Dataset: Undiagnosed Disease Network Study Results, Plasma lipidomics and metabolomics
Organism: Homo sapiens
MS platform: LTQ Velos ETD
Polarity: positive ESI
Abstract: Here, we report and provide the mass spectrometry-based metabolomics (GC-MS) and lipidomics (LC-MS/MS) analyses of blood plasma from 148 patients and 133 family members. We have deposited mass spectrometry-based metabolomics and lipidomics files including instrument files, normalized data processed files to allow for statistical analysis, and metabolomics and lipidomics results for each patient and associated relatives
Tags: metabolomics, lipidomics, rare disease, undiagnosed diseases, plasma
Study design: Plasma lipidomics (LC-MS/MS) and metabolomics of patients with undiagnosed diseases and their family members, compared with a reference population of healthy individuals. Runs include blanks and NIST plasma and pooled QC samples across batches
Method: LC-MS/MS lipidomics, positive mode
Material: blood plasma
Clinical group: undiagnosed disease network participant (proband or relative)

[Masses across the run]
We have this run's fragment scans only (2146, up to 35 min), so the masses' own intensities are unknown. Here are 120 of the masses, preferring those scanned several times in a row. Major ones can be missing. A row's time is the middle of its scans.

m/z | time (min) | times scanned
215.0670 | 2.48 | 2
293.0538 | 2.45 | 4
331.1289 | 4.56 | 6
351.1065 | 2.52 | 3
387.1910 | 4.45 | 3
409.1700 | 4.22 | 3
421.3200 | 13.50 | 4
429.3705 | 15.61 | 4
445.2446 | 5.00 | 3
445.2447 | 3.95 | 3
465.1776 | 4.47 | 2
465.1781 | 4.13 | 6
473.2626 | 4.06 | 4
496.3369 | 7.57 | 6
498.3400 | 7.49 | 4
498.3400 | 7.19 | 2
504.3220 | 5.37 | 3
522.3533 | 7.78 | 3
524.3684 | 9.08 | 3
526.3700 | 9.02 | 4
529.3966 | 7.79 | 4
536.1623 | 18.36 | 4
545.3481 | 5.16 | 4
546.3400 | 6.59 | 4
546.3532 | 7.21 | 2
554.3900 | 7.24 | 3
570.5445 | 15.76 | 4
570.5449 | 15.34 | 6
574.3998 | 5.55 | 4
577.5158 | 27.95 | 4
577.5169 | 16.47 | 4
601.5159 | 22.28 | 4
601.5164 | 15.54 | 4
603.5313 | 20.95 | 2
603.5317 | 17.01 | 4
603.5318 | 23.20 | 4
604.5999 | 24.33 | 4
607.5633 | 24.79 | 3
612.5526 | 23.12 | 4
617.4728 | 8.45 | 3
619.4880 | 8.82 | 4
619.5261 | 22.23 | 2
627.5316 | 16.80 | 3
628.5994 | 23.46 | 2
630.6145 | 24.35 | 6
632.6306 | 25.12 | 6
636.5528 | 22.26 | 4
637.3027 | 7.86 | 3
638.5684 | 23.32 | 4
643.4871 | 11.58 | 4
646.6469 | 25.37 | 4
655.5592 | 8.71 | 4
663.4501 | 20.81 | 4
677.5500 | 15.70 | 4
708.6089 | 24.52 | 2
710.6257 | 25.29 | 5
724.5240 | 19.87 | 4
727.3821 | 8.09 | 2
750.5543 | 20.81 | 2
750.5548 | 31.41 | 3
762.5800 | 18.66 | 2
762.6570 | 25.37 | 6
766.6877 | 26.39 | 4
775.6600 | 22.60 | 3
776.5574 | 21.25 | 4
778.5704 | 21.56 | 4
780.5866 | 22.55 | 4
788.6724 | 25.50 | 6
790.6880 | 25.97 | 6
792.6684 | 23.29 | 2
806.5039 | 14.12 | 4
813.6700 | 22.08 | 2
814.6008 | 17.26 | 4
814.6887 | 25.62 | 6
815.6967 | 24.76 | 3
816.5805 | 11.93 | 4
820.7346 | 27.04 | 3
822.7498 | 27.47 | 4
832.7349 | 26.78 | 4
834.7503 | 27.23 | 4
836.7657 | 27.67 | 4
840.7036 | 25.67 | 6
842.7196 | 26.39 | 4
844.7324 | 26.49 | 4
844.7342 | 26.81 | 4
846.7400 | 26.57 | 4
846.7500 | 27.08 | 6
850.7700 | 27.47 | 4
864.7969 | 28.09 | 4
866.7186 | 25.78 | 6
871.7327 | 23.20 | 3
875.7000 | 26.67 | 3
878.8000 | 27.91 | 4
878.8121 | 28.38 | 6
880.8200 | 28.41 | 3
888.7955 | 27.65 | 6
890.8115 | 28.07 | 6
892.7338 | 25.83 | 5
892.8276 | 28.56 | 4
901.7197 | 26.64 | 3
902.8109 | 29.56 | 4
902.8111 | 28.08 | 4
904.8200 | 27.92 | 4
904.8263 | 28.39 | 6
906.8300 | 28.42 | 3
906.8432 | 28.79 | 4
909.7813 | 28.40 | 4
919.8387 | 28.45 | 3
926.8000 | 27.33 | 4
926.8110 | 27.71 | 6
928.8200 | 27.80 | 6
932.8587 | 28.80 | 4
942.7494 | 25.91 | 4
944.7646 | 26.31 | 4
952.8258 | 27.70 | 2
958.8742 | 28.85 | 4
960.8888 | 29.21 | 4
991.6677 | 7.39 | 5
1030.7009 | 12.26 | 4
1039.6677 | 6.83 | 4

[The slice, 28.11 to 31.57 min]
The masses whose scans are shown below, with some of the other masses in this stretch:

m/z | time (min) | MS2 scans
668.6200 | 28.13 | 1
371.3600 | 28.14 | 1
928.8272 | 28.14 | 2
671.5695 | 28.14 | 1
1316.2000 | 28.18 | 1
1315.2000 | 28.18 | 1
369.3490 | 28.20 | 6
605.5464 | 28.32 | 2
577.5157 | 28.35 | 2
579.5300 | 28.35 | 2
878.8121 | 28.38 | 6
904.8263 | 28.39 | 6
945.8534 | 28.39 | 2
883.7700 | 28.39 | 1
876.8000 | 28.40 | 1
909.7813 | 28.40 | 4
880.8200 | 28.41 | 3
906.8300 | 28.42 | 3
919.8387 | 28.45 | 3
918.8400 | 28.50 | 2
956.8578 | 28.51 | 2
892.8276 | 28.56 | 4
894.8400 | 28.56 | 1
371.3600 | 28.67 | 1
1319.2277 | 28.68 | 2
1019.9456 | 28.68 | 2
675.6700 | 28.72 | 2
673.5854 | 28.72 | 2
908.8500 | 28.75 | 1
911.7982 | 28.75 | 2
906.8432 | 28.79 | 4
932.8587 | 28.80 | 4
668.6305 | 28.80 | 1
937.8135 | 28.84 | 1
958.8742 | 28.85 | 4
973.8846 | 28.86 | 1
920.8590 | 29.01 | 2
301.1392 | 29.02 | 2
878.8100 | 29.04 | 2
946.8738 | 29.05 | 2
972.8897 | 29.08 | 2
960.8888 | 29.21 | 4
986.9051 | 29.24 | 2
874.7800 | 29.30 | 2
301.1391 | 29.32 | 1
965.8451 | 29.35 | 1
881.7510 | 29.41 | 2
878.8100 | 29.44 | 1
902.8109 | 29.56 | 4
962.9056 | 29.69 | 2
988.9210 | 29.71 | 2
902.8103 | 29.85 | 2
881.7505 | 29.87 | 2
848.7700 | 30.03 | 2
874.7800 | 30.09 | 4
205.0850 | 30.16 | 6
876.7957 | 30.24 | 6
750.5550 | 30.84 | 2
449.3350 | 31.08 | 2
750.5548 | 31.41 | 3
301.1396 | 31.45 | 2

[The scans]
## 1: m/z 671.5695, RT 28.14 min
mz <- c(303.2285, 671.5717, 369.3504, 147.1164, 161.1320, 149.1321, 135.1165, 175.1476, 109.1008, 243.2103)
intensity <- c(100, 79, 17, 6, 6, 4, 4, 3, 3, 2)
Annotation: C45H76O2, [M+Na]+: CE 18:2 or an isomer (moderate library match).
Fragment ions:
  161.1320 C12H17+
  303.2285 C18H32NaO2+
  369.3504 C27H45+
  671.5717 C45H76NaO2+ (precursor)

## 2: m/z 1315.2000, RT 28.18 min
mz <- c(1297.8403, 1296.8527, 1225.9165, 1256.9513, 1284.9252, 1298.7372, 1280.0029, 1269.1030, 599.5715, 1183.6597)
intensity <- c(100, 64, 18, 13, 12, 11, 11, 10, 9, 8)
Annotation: Composition C90H156NO4+; not identified further. Another ion of the same compound would help confirm this. Some main peaks are unassigned, so the spectrum may be mixed.

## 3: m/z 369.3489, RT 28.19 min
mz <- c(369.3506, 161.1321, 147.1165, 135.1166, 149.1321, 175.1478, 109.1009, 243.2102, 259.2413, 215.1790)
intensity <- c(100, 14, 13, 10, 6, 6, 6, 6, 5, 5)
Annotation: Composition C27H45+; not identified further. Class: Steroids and steroid derivatives.
Fragment ions:
  109.1009 C8H13+
  135.1166 C10H15+
  147.1165 C11H15+
  149.1321 C11H17+
  161.1321 C12H17+
  175.1478 C13H19+
  215.1790 C16H23+
  243.2102 C18H27+
  259.2413 C19H31+
  369.3506 C27H45+ (precursor)

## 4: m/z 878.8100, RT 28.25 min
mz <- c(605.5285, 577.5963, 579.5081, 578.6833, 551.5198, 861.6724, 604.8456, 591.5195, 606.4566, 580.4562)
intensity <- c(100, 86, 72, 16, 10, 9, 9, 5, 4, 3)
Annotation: Tentative composition C55H108NO6+. This scan alone may not settle the call. Some main peaks are unassigned, so the spectrum may be mixed.

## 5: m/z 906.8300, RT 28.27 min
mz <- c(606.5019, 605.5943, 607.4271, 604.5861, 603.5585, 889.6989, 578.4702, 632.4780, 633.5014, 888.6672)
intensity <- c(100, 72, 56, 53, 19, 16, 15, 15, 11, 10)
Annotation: Tentative composition C57H110NO6+. What was isolated is the M+2 isotope of that ion.

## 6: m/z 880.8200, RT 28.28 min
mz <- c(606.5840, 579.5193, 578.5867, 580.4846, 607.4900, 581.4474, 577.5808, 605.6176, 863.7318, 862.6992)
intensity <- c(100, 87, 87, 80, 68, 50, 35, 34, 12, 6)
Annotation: Tentative composition C55H108NO6+. What was isolated is the M+2 isotope of that ion.

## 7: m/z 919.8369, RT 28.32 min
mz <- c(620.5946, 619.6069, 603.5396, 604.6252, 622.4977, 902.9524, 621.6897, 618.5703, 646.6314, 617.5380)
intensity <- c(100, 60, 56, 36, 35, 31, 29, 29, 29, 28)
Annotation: Tentative composition C57H111N2O6+. Another ion of the same compound would help confirm this.
Fragment ions:
  617.5380 C39H71NO4+•
  618.5703 C39H74N2O3+•
  620.5946 C40H78NO3+
  621.6897 C43H89O+

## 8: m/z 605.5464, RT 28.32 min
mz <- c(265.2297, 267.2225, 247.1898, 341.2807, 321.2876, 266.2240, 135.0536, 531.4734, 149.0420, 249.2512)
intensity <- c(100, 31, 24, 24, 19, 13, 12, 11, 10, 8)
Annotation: Composition C39H73O4+; not identified further. This scan alone may not settle the call.

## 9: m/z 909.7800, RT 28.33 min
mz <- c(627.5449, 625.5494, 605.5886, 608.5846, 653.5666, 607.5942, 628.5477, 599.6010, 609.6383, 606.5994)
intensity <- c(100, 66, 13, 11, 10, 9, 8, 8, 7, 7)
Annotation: Composition C57H106NaO6+; not identified further. This scan alone may not settle the call.

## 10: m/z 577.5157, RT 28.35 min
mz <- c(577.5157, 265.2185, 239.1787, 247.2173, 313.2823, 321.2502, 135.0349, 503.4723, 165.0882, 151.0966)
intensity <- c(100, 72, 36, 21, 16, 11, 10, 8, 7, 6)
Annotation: Tentative composition C37H69O4+. This scan alone may not settle the call.

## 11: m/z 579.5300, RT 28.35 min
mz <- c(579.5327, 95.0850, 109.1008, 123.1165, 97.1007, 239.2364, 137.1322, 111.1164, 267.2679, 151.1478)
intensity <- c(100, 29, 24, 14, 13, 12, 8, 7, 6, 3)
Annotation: Tentative composition C37H71O4+.
Fragment ions:
  95.0850 C7H11+
  97.1007 C7H13+
  109.1008 C8H13+
  111.1164 C8H15+
  123.1165 C9H15+
  137.1322 C10H17+
  151.1478 C11H19+
  239.2364 C16H31O+
  267.2679 C18H35O+
  579.5327 C37H71O4+ (precursor)

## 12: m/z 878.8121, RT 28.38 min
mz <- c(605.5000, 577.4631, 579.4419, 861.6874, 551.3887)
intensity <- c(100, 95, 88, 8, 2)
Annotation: Tentative composition C55H108NO6+. Some main peaks are unassigned, so the spectrum may be mixed.

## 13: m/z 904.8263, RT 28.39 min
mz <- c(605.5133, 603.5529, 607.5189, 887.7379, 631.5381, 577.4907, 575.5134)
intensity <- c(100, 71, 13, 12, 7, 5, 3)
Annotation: Likely formula C57H106O6 ([M+NH4]+, ion C57H110NO6+). This scan alone may not settle the call.
Fragment ions:
  603.5529 C36H75O6+
  605.5133 C38H69O5+

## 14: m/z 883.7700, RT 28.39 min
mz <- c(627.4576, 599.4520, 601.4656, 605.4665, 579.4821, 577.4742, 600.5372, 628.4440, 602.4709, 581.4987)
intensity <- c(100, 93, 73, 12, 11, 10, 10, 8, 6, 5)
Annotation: Composition C55H104NaO6+; not identified further. This scan alone may not settle the call. Some main peaks are unassigned, so the spectrum may be mixed.

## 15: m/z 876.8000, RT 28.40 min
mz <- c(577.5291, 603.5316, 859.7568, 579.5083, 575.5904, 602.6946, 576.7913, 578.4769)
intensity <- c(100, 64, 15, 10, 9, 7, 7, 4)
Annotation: Composition C55H106NO6+; not identified further.

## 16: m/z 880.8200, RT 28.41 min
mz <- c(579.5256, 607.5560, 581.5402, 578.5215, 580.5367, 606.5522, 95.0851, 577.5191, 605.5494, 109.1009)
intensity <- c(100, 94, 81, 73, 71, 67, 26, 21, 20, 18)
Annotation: Composition C55H108NO6+; not identified further. What was isolated is the M+2 isotope of that ion.

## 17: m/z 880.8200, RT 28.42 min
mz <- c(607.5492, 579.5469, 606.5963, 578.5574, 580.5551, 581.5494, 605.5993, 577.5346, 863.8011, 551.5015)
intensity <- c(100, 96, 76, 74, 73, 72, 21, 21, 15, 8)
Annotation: Tentative composition C55H108NO6+. What was isolated is the M+2 isotope of that ion.

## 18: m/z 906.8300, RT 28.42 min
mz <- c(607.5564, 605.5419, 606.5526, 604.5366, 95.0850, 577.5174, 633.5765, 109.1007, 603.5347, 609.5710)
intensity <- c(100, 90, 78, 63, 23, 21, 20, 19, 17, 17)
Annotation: Tentative composition C57H110NO6+. What was isolated is the M+2 isotope of that ion.

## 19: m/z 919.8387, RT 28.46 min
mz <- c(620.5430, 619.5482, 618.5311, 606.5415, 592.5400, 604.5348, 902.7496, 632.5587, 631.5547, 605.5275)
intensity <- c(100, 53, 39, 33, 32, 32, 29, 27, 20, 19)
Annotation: Composition C57H111N2O6+; not identified further. Another ion of the same compound would help confirm this.

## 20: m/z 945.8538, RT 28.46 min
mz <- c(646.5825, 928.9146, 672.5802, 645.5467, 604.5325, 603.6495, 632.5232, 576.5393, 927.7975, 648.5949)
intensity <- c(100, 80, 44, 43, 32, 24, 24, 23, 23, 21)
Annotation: Tentative composition C59H113N2O6+. Another ion of the same compound would help confirm this.

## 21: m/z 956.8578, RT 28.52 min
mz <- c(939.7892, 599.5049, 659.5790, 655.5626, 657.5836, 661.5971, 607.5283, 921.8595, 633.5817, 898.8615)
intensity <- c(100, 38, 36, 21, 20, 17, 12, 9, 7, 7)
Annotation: Composition C61H114NO6+; not identified further.

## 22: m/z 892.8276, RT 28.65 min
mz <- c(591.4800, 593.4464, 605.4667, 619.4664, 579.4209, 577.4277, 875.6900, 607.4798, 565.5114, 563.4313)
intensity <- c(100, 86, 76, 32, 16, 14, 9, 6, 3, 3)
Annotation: Composition C56H110NO6+; not identified further. This scan alone may not settle the call. Some main peaks are unassigned, so the spectrum may be mixed.

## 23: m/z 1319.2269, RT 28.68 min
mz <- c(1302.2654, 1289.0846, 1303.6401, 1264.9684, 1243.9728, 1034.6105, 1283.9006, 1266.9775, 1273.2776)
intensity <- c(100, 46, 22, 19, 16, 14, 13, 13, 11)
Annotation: Composition C90H160NO4+; not identified further. Another ion of the same compound would help confirm this. Some main peaks are unassigned, so the spectrum may be mixed.

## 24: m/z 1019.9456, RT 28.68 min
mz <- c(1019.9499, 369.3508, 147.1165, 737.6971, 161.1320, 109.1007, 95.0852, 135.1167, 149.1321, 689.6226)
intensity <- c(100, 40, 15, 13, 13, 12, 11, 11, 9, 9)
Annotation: Likely formula C72H122O2 ([M+H]+, ion C72H123O2+). This scan alone may not settle the call.
Fragment ions:
  95.0852 C7H11+
  109.1007 C8H13+
  135.1167 C10H15+
  147.1165 C11H15+
  149.1321 C11H17+
  161.1320 C12H17+
  369.3508 C27H45+
  689.6226 C48H81O2+
  737.6971 C54H89+
  1019.9499 C72H123O2+ (precursor)
Candidates for C72H122O2 [M+H]+, with the chance of each:
  0.25 CC(C)CCCC(C)C1CCC2C3CC=C4CC(CCCCCCCCC=CCCCCCCCC(=O)OC5CCC6(C)C(=CCC7C6CCC6(C)C(C(C)CCCC(C)C)CCC76)C5)CCC4(C)C3CCC12C
  0.75 something else

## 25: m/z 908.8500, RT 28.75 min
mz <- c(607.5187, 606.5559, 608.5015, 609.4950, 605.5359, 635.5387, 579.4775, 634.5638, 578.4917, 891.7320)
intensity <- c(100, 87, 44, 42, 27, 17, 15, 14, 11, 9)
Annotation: Tentative composition C57H112NO6+. What was isolated is the M+2 isotope of that ion.

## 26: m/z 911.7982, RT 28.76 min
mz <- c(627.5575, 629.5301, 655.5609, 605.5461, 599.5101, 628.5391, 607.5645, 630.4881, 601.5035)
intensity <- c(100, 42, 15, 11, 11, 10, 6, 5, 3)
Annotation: Composition C57H108NaO6+; not identified further. This scan alone may not settle the call.

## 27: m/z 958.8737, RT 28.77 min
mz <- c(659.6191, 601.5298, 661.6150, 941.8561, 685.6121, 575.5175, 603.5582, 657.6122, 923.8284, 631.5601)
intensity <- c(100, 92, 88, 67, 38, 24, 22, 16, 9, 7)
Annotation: Composition C61H116NO6+; not identified further.

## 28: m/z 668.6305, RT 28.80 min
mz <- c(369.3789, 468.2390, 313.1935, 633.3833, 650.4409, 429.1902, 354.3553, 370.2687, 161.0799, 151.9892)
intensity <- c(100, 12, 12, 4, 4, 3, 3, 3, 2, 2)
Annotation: Composition C45H82NO2+; not identified further. This scan alone may not settle the call. Some main peaks are unassigned, so the spectrum may be mixed.

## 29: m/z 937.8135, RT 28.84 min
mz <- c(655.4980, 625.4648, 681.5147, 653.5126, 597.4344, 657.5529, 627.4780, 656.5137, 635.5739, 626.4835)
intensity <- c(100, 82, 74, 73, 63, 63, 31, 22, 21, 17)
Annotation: Tentative composition C61H109O6+. This scan alone may not settle the call.

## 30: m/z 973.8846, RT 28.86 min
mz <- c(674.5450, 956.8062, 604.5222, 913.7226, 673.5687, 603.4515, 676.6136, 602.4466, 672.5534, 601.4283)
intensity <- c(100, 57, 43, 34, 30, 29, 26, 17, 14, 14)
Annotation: Tentative composition C61H117N2O6+. Another ion of the same compound would help confirm this.

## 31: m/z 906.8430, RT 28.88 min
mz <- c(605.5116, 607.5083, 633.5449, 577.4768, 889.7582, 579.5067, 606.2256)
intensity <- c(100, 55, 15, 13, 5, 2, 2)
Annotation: Tentative composition C57H112NO6+. Some main peaks are unassigned, so the spectrum may be mixed.

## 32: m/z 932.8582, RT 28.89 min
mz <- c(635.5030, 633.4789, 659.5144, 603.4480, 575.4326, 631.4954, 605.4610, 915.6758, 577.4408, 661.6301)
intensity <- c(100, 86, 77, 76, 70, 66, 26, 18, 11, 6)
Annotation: Tentative composition C59H114NO6+. Some main peaks are unassigned, so the spectrum may be mixed.

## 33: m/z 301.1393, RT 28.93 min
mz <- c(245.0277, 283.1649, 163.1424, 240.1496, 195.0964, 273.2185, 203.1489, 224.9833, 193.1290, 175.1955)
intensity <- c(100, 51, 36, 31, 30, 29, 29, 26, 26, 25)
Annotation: Tentative composition C16H22NaO4+. This scan alone may not settle the call.

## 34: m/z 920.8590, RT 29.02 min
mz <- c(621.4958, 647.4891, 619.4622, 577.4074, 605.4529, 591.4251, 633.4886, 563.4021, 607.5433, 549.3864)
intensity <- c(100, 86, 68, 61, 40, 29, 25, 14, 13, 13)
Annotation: Tentative composition C58H114NO6+. Some main peaks are unassigned, so the spectrum may be mixed.

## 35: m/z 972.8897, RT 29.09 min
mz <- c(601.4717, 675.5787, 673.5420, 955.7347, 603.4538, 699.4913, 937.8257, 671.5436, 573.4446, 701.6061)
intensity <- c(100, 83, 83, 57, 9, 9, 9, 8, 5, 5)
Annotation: Tentative composition C62H118NO6+. Some main peaks are unassigned, so the spectrum may be mixed.

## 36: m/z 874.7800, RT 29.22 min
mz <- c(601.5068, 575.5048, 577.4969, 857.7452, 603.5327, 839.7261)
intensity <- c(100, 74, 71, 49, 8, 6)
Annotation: Composition C55H104NO6+; not identified further.

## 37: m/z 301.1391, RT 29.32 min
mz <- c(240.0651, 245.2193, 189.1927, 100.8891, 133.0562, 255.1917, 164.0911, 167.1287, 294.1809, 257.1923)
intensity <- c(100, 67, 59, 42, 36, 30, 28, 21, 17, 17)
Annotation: Tentative composition C16H22NaO4+. This scan alone may not settle the call.

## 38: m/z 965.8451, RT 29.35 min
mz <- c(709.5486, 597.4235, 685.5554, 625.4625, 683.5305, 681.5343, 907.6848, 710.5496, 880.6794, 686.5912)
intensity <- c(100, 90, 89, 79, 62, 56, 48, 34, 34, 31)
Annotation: Composition C61H114NaO6+; not identified further. This scan alone may not settle the call.

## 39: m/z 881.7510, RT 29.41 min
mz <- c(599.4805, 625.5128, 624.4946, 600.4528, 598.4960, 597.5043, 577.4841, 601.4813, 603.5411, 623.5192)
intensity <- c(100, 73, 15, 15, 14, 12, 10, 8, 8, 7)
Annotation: Composition C55H102NaO6+; not identified further. This scan alone may not settle the call.

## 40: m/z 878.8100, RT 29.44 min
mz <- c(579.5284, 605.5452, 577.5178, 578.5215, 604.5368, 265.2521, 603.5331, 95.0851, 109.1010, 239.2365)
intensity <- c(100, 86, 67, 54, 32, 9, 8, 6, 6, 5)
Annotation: Composition C55H108NO6+; not identified further. This scan alone may not settle the call.

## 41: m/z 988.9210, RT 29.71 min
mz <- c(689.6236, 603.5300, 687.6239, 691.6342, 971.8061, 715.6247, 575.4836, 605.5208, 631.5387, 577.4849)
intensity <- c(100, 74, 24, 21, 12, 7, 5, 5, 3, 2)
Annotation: Composition C63H122NO6+; not identified further. Some main peaks are unassigned, so the spectrum may be mixed.

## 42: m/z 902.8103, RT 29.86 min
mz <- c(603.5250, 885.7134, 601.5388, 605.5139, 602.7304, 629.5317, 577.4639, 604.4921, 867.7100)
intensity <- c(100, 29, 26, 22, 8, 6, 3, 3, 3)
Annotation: Composition C57H108NO6+; not identified further. This scan alone may not settle the call.

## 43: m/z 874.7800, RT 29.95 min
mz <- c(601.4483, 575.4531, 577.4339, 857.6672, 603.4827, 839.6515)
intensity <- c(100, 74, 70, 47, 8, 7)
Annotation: Tentative composition C55H104NO6+. Some main peaks are unassigned, so the spectrum may be mixed.

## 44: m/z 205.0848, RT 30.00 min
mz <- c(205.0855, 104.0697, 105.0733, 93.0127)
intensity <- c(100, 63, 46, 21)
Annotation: Tentative composition C12H13O3+. This scan alone may not settle the call.

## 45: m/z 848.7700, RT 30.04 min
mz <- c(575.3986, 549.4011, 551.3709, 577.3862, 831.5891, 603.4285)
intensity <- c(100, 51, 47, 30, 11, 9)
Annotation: Composition C53H102NO6+; not identified further. This scan alone may not settle the call. Some main peaks are unassigned, so the spectrum may be mixed.

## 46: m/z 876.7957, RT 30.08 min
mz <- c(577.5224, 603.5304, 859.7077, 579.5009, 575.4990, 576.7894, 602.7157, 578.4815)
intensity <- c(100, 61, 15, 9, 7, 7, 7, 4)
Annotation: Composition C55H106NO6+; not identified further.

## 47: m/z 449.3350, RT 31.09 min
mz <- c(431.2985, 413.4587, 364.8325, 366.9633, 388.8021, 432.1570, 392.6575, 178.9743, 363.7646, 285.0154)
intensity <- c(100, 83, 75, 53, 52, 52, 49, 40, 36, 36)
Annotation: Tentative composition C26H45N2O4+. This scan alone may not settle the call. Some main peaks are unassigned, so the spectrum may be mixed.

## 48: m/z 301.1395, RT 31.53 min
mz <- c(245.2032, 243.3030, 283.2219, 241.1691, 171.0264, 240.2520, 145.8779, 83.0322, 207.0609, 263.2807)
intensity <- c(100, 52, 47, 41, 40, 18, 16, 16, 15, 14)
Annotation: Tentative composition C16H22NaO4+. This scan alone may not settle the call.

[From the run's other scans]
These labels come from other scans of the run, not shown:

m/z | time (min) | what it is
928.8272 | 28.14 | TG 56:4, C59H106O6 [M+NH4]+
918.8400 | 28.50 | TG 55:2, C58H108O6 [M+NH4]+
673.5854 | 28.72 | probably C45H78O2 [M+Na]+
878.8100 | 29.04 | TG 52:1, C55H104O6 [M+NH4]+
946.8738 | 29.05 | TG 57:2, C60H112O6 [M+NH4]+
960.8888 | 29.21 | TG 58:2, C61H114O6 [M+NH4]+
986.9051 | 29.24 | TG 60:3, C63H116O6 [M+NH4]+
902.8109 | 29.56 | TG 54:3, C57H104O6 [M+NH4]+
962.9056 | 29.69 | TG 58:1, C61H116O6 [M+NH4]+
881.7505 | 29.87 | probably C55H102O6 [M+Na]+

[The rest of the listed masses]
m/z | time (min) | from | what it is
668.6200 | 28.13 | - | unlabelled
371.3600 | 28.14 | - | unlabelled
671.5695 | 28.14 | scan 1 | tentatively CE 18:2 or an isomer, C45H76O2 [M+Na]+
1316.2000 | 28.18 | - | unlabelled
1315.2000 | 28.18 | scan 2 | probably C90H156NO4+ (the spectrum may be mixed)
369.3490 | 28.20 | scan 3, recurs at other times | C27H45+ (perhaps background, or a peak's tail)
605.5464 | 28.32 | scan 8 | probably C39H73O4+
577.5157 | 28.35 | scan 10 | tentatively C37H69O4+
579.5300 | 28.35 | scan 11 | tentatively C37H71O4+
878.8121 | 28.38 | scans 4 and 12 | tentatively C55H108NO6+ (the spectrum may be mixed)
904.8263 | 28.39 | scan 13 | probably C57H106O6 [M+NH4]+
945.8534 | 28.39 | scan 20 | tentatively C59H113N2O6+
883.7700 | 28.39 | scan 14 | probably C55H104NaO6+ (the spectrum may be mixed)
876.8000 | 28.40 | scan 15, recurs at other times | probably C55H106NO6+ (perhaps background, or a peak's tail)
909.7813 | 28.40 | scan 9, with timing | probably [M+Na]+ of the molecule that gives 904.8263 (C57H106O6)
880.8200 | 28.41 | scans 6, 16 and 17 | perhaps an isotope peak of C55H108NO6+
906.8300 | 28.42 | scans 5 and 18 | perhaps an isotope peak of C57H110NO6+
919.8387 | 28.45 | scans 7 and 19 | tentatively C57H111N2O6+
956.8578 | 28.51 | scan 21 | probably C61H114NO6+
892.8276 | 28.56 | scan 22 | probably C56H110NO6+ (the spectrum may be mixed)
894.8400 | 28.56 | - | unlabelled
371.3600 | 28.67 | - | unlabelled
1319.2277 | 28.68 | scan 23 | probably C90H160NO4+ (the spectrum may be mixed)
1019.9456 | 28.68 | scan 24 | probably C72H122O2 [M+H]+
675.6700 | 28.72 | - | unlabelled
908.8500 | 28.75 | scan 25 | perhaps an isotope peak of C57H112NO6+
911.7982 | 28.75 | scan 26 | probably C57H108NaO6+
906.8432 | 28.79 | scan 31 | tentatively C57H112NO6+ (the spectrum may be mixed)
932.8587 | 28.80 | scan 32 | tentatively C59H114NO6+ (the spectrum may be mixed)
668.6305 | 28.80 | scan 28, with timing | probably [M+NH4]+ of the molecule that gives 673.5854 (C45H78O2)
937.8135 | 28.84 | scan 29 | tentatively C61H109O6+
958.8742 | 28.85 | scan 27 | probably C61H116NO6+
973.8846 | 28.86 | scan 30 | tentatively C61H117N2O6+
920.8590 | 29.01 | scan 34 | tentatively C58H114NO6+ (the spectrum may be mixed)
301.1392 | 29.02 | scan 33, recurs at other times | tentatively C16H22NaO4+ (perhaps background, or a peak's tail)
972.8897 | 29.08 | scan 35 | tentatively C62H118NO6+ (the spectrum may be mixed)
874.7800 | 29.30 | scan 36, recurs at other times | probably C55H104NO6+ (perhaps background, or a peak's tail)
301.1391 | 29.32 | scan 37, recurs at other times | tentatively C16H22NaO4+ (perhaps background, or a peak's tail)
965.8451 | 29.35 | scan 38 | probably C61H114NaO6+
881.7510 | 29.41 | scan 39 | probably C55H102NaO6+
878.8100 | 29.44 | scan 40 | probably C55H108NO6+
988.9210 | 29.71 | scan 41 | probably C63H122NO6+ (the spectrum may be mixed)
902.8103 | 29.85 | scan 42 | probably C57H108NO6+
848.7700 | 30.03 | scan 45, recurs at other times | probably C53H102NO6+ (the spectrum may be mixed) (perhaps background, or a peak's tail)
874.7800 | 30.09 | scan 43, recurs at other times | tentatively C55H104NO6+ (the spectrum may be mixed) (perhaps background, or a peak's tail)
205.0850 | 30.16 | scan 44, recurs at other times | tentatively C12H13O3+ (perhaps background, or a peak's tail)
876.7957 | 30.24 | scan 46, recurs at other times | probably C55H106NO6+ (perhaps background, or a peak's tail)
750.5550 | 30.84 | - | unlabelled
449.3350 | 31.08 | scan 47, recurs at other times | tentatively C26H45N2O4+ (the spectrum may be mixed) (perhaps background, or a peak's tail)
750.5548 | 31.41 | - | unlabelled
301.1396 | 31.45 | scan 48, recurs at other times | tentatively C16H22NaO4+ (perhaps background, or a peak's tail)

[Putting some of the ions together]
- At 28.39 min, 2 masses probably come from one molecule, C57H106O6: 904.8263 [M+NH4]+ and 909.7813 [M+Na]+.
- At 28.72 min, 2 masses probably come from one molecule, C45H78O2: 673.5854 [M+Na]+ and 668.6305 [M+NH4]+.